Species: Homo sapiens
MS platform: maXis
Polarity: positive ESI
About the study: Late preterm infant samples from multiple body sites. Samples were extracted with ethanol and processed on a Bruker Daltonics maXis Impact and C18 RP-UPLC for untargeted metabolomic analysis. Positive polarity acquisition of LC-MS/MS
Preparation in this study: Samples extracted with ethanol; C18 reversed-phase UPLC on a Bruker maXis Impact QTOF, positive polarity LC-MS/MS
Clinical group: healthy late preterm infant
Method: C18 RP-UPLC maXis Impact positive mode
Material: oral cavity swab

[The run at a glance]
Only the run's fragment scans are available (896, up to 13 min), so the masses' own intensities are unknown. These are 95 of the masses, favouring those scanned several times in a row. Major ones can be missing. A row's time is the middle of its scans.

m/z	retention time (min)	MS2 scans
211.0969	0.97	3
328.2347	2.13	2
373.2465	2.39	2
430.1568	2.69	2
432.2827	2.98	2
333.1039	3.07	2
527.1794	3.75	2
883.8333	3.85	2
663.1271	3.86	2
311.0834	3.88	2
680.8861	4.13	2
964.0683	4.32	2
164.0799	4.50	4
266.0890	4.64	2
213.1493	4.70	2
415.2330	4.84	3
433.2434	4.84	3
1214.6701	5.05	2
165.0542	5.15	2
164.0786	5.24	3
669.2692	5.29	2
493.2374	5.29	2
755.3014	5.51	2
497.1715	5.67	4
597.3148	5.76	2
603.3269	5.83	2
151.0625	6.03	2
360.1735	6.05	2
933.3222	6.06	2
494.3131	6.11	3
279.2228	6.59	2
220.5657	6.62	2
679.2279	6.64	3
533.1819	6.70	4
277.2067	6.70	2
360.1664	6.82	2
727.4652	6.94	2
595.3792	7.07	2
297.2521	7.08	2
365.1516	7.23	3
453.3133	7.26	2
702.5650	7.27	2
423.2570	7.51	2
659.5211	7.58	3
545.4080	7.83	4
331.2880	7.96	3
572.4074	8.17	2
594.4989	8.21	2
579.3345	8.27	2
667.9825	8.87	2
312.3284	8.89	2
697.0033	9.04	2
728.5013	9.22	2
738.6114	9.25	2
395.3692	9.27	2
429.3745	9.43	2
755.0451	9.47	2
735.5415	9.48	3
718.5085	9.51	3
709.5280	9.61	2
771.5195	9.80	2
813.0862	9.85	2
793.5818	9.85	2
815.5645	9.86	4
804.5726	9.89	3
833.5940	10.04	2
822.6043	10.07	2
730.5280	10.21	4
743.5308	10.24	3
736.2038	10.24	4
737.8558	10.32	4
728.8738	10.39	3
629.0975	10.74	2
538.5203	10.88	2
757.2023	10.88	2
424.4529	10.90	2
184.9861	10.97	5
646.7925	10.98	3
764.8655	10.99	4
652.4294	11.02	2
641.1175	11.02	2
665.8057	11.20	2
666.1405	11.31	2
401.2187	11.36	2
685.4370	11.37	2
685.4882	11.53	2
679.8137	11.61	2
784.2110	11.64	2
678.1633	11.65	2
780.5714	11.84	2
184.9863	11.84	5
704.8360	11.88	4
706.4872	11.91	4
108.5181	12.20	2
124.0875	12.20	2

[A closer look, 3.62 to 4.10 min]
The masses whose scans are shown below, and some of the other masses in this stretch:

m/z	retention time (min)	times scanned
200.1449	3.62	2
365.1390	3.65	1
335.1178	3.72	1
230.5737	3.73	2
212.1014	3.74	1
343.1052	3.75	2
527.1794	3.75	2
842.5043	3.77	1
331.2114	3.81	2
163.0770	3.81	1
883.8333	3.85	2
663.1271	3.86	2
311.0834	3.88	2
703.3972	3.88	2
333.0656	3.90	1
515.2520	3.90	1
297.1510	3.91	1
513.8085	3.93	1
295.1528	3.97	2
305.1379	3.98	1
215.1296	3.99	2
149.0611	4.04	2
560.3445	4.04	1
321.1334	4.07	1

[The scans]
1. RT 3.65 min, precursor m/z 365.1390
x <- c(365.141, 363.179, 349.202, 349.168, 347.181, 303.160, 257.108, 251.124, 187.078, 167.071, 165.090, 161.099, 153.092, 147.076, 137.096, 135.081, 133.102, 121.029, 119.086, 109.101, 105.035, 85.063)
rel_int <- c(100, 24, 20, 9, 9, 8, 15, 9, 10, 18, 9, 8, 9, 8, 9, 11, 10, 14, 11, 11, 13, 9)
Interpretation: Ion C20H22NaO5+, likely [M+Na]+ of C20H22O5; structure open. Another ion of the same compound would help confirm this.
Assigned peaks: 365.141: C20H22NaO5+ precursor; 187.078: C12H11O2+; 167.071: C9H11O3+; 153.092: C9H13O2+; 135.081: C9H11O+; 133.102: C10H13+; 121.029: C7H5O2+; 119.086: C9H11+; 109.101: C8H13+; 105.035: C7H5O+; 85.063: C5H9O+

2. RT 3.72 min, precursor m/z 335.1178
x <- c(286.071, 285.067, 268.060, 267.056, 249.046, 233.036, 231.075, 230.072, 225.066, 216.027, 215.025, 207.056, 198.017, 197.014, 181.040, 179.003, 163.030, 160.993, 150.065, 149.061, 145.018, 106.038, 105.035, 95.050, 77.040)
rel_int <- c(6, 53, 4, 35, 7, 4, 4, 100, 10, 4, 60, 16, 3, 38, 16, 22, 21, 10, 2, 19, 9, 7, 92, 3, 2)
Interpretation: Formula candidates: C15H19N4O3S+ 0.41. Precursor loses C5H8 to 267.056.

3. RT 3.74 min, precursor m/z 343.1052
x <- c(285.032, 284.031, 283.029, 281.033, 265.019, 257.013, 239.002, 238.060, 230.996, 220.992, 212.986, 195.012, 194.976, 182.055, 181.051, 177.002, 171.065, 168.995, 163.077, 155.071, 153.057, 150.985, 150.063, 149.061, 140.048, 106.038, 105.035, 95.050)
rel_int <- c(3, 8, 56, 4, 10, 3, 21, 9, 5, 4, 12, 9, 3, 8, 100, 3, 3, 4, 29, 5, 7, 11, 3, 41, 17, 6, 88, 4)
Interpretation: Ion C15H19O9+, likely [M+H-H2O]+ of C15H20O10; structure open. A better scan would help confirm this.
Assigned peaks: 281.033: C12H9O8+; 220.992: C6H5O9+; 181.051: C9H9O4+; 163.077: C10H11O2+; 155.071: C8H11O3+; 153.057: C8H9O3+; 149.061: C9H9O2+; 105.035: C7H5O+; 95.050: C6H7O+
Candidates for C15H20O10 [M+H-H2O]+, with the chance of each: 44% COc1cc(C(=O)OCC2OC(O)C(O)C(O)C2O)cc(OC)c1O; 7% Benzoic acid + 1O, 2MeO, O-Hex, COc1cc(C(=O)OC2OC(CO)C(O)C(O)C2O)cc(OC)c1O; 49% something else

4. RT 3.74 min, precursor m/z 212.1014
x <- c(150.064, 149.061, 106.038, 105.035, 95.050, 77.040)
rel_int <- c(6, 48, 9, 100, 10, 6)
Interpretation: Tentatively 2-(2-Hydroxyethoxy)ethyl benzoate, O=C(OCCOCCO)c1ccccc1 (C11H14O4, [M+H]+). Class: Benzene and substituted derivatives. The selected precursor is its M+1 isotope peak.

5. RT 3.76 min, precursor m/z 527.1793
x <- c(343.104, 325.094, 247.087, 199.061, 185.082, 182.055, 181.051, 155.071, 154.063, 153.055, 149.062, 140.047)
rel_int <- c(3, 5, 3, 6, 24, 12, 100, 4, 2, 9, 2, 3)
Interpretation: [M+H]+ of C24H30O13; a weak lead is COc1cc(C(=O)OCC2OC(Oc3cc(OC)c(OC)c(OC)c3)C(O)C(O)C2O)cc(OC)c1O or something close to it.
Assigned peaks: 325.094: C15H17O8+; 199.061: C9H11O5+; 185.082: C9H13O4+; 181.051: C9H9O4+; 153.055: C8H9O3+
Candidates for C24H30O13 [M+H]+, with the chance of each: 12% COc1cc(C(=O)OCC2OC(Oc3cc(OC)c(OC)c(OC)c3)C(O)C(O)C2O)cc(OC)c1O; 4% COc1cc(OC)c(OC2OC(COC(=O)c3cc(OC)c(O)c(OC)c3)C(O)C(O)C2O)c(OC)c1 (in silico); 84% something else

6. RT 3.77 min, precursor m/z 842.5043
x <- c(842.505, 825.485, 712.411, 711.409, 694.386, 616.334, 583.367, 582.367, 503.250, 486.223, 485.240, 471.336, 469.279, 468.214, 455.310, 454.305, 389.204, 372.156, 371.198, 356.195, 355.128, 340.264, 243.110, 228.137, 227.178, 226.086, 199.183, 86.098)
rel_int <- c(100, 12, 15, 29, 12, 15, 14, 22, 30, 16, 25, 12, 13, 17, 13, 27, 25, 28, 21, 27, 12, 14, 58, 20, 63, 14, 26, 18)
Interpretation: Precursor loses NH3 to 825.485. Fragments with one fitting formula: 86.098 C5H12N+. Commonly read as 86.098 (leucine or isoleucine immonium), though other structures fit.

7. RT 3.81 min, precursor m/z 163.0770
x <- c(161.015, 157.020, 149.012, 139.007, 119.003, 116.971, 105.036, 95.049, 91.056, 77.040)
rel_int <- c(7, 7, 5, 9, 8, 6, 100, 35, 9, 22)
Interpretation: The ion is C10H11O2+. Much of the strong signal is not assigned to this ion.

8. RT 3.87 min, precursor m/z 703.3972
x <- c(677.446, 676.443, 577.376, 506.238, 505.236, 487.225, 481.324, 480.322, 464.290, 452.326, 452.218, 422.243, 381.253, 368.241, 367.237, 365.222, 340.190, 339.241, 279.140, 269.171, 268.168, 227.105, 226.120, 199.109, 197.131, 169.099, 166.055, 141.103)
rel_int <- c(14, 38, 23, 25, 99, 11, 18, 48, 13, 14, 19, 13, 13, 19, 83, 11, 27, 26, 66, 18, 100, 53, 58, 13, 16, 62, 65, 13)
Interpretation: No annotation.

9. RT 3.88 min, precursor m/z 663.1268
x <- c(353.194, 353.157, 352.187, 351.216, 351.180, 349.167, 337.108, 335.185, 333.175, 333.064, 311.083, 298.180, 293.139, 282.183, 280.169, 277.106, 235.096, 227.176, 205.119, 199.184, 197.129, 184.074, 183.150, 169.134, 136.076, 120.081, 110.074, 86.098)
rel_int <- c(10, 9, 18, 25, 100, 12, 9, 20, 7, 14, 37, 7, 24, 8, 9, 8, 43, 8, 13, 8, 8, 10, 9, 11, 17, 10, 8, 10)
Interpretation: Fragments with one fitting formula: 86.098 C5H12N+.

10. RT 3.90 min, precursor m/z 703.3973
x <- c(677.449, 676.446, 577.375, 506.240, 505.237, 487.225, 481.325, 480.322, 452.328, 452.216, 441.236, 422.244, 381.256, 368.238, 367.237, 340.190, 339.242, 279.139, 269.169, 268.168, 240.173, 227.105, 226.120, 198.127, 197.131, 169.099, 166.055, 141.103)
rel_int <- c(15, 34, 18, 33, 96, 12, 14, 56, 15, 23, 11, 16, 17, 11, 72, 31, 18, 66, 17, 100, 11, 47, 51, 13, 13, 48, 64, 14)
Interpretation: Unassigned.

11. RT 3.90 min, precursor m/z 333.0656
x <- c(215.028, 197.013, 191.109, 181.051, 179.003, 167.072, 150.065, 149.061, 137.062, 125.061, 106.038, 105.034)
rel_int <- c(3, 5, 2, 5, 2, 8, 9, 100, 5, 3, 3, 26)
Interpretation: Tentatively Sulfadimethoxine, COc1cc(NS(=O)(=O)c2ccc(N)cc2)nc(OC)n1 (C12H14N4O4S, [M+Na]+). Class: Benzene and substituted derivatives. Another ion of the same compound would help confirm this.
Assigned peaks: 167.072: C9H11O3+; 149.061: C9H9O2+; 105.034: C7H5O+

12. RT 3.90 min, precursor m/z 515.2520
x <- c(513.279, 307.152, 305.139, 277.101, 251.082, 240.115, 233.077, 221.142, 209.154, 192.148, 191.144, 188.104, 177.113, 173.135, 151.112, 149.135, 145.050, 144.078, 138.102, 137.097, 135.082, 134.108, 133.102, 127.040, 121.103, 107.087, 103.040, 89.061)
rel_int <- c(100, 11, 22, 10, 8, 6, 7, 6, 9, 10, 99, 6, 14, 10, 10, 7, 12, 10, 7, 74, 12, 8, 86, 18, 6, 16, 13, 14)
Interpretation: Ion C25H39O11+, likely [M+H]+ of C25H38O11; structure open.
Assigned peaks: 307.152: C17H23O5+; 305.139: C17H21O5+; 277.101: C22H13+; 209.154: C13H21O2+; 191.144: C13H19O+; 177.113: C8H17O4+; 173.135: C13H17+; 151.112: C10H15O+; 145.050: C6H9O4+; 137.097: C9H13O+; 135.082: C9H11O+; 133.102: C10H13+; 127.040: C6H7O3+; 121.103: C9H13+; 107.087: C8H11+; 103.040: C4H7O3+; 89.061: C4H9O2+
Candidates for C25H38O11 [M+H]+, with the chance of each: 10% CC1=CC(=O)CC(C)(C)C1C=CC(C)OC1OC(CO)C(O)C(OC(=O)CC(C)(O)CC(=O)O)C1O (in silico); 4% CC1=CC(=O)CC(C)(C)C1C=CC(C)OC1OC(COC(=O)CC(C)(O)CC(=O)O)C(O)C(O)C1O (in silico); 86% something else

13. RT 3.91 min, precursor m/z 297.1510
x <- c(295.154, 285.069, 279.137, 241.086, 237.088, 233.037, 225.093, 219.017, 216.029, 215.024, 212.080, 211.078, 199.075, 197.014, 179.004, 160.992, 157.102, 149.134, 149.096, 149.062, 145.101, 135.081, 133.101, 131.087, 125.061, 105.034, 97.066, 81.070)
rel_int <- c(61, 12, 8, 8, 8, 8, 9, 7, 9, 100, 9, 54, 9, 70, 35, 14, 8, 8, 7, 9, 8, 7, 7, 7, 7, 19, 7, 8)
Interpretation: The ion is C19H21O3+. A better scan would help confirm this. Much of the strong signal is not assigned to this ion.

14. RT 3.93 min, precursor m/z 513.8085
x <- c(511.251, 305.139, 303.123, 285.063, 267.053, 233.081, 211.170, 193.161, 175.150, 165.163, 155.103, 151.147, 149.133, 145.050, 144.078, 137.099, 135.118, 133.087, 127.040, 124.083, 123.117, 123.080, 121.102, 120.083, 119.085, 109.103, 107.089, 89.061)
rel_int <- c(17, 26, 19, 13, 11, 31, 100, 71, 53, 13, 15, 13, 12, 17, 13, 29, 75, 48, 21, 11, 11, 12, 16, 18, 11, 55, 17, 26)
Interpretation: Fragments with one fitting formula: 109.103 C8H13+, 89.061 C4H9O2+. Commonly read as 89.061 (polyethylene glycol unit), though other structures fit.

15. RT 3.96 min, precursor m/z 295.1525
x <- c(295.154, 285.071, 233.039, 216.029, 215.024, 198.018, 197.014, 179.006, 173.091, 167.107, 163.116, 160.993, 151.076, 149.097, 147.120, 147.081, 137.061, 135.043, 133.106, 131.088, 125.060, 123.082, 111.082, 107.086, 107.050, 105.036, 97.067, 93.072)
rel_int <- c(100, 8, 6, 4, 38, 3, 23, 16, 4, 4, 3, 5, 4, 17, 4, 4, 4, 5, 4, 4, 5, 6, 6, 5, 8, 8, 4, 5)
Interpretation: Fragments with one fitting formula: 93.072 C7H9+.

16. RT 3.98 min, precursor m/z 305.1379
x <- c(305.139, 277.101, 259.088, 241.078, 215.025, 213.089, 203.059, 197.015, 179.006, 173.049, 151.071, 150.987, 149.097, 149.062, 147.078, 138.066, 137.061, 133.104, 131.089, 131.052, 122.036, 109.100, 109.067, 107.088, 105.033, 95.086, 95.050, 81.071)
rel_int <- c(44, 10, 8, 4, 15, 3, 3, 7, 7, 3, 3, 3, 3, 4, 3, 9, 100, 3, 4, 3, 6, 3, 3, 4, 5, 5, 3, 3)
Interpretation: Tentative composition C17H21O5+.
Assigned peaks: 305.139: C17H21O5+ precursor; 149.062: C9H9O2+; 137.061: C8H9O2+; 105.033: C7H5O+; 95.086: C7H11+

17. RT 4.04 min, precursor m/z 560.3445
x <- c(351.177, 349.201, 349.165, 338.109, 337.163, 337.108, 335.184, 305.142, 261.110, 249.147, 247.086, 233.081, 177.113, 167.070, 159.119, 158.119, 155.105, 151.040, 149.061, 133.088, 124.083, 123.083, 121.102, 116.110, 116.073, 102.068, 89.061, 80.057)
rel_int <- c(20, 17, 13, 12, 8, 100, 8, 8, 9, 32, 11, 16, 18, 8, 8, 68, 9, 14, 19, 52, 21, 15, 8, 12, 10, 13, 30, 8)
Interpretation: Fragments with one fitting formula: 123.083 C8H11O+, 89.061 C4H9O2+. Commonly read as 89.061 (polyethylene glycol unit), though other structures fit.

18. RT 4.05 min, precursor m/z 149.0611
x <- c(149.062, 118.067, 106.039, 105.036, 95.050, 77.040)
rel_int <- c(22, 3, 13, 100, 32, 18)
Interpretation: The ion is C9H9O2+. A better scan would help confirm this. Much of the strong signal is not assigned to this ion.

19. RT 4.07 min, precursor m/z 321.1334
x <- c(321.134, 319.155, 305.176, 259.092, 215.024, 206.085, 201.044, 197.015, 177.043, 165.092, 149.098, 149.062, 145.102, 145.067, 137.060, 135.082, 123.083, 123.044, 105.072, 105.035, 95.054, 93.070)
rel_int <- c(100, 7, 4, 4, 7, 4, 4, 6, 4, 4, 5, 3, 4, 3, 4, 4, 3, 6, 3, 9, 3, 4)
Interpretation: Tentative composition C17H21O6+.
Assigned peaks: 321.134: C17H21O6+ precursor; 165.092: C10H13O2+; 149.098: C10H13O+; 145.102: C11H13+; 145.067: C10H9O+; 137.060: C8H9O2+; 135.082: C9H11O+; 123.083: C8H11O+; 123.044: C7H7O2+; 105.072: C8H9+; 105.035: C7H5O+; 93.070: C7H9+

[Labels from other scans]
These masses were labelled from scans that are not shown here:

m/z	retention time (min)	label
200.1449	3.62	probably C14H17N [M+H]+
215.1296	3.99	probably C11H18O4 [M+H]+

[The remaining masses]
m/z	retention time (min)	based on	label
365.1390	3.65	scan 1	probably C20H22O5 [M+Na]+
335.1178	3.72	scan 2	no label
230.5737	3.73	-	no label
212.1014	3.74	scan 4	perhaps an isotope peak of C11H15O4+
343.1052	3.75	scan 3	probably C15H20O10 [M+H-H2O]+
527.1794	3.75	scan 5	tentatively COc1cc(C(=O)OCC2OC(Oc3cc(OC)c(OC)c(OC)c3)C(O)C(O)C2O)cc(OC)c1O or an isomer, C24H30O13 [M+H]+
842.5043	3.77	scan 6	no label
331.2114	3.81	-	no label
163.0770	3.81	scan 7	probably C10H11O2+ (the spectrum may be mixed)
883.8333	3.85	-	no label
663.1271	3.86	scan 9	no label
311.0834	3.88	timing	probably [M+H]+ of the molecule that gives 333.0656 (tentatively Sulfadimethoxine), often an added standard
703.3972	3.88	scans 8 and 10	no label
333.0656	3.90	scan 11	tentatively Sulfadimethoxine, C12H14N4O4S [M+Na]+, often an added standard
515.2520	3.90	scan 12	probably C25H38O11 [M+H]+
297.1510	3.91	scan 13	probably C19H21O3+ (the spectrum may be mixed)
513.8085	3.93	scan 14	no label
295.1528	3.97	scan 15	no label
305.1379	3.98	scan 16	tentatively C17H21O5+
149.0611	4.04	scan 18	probably C9H9O2+ (the spectrum may be mixed)
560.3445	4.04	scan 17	no label
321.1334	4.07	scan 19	tentatively C17H21O6+

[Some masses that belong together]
- At 3.90 min, 2 masses probably come from one molecule, tentatively Sulfadimethoxine (C12H14N4O4S), often an added standard: 333.0656 [M+Na]+ and 311.0834 [M+H]+.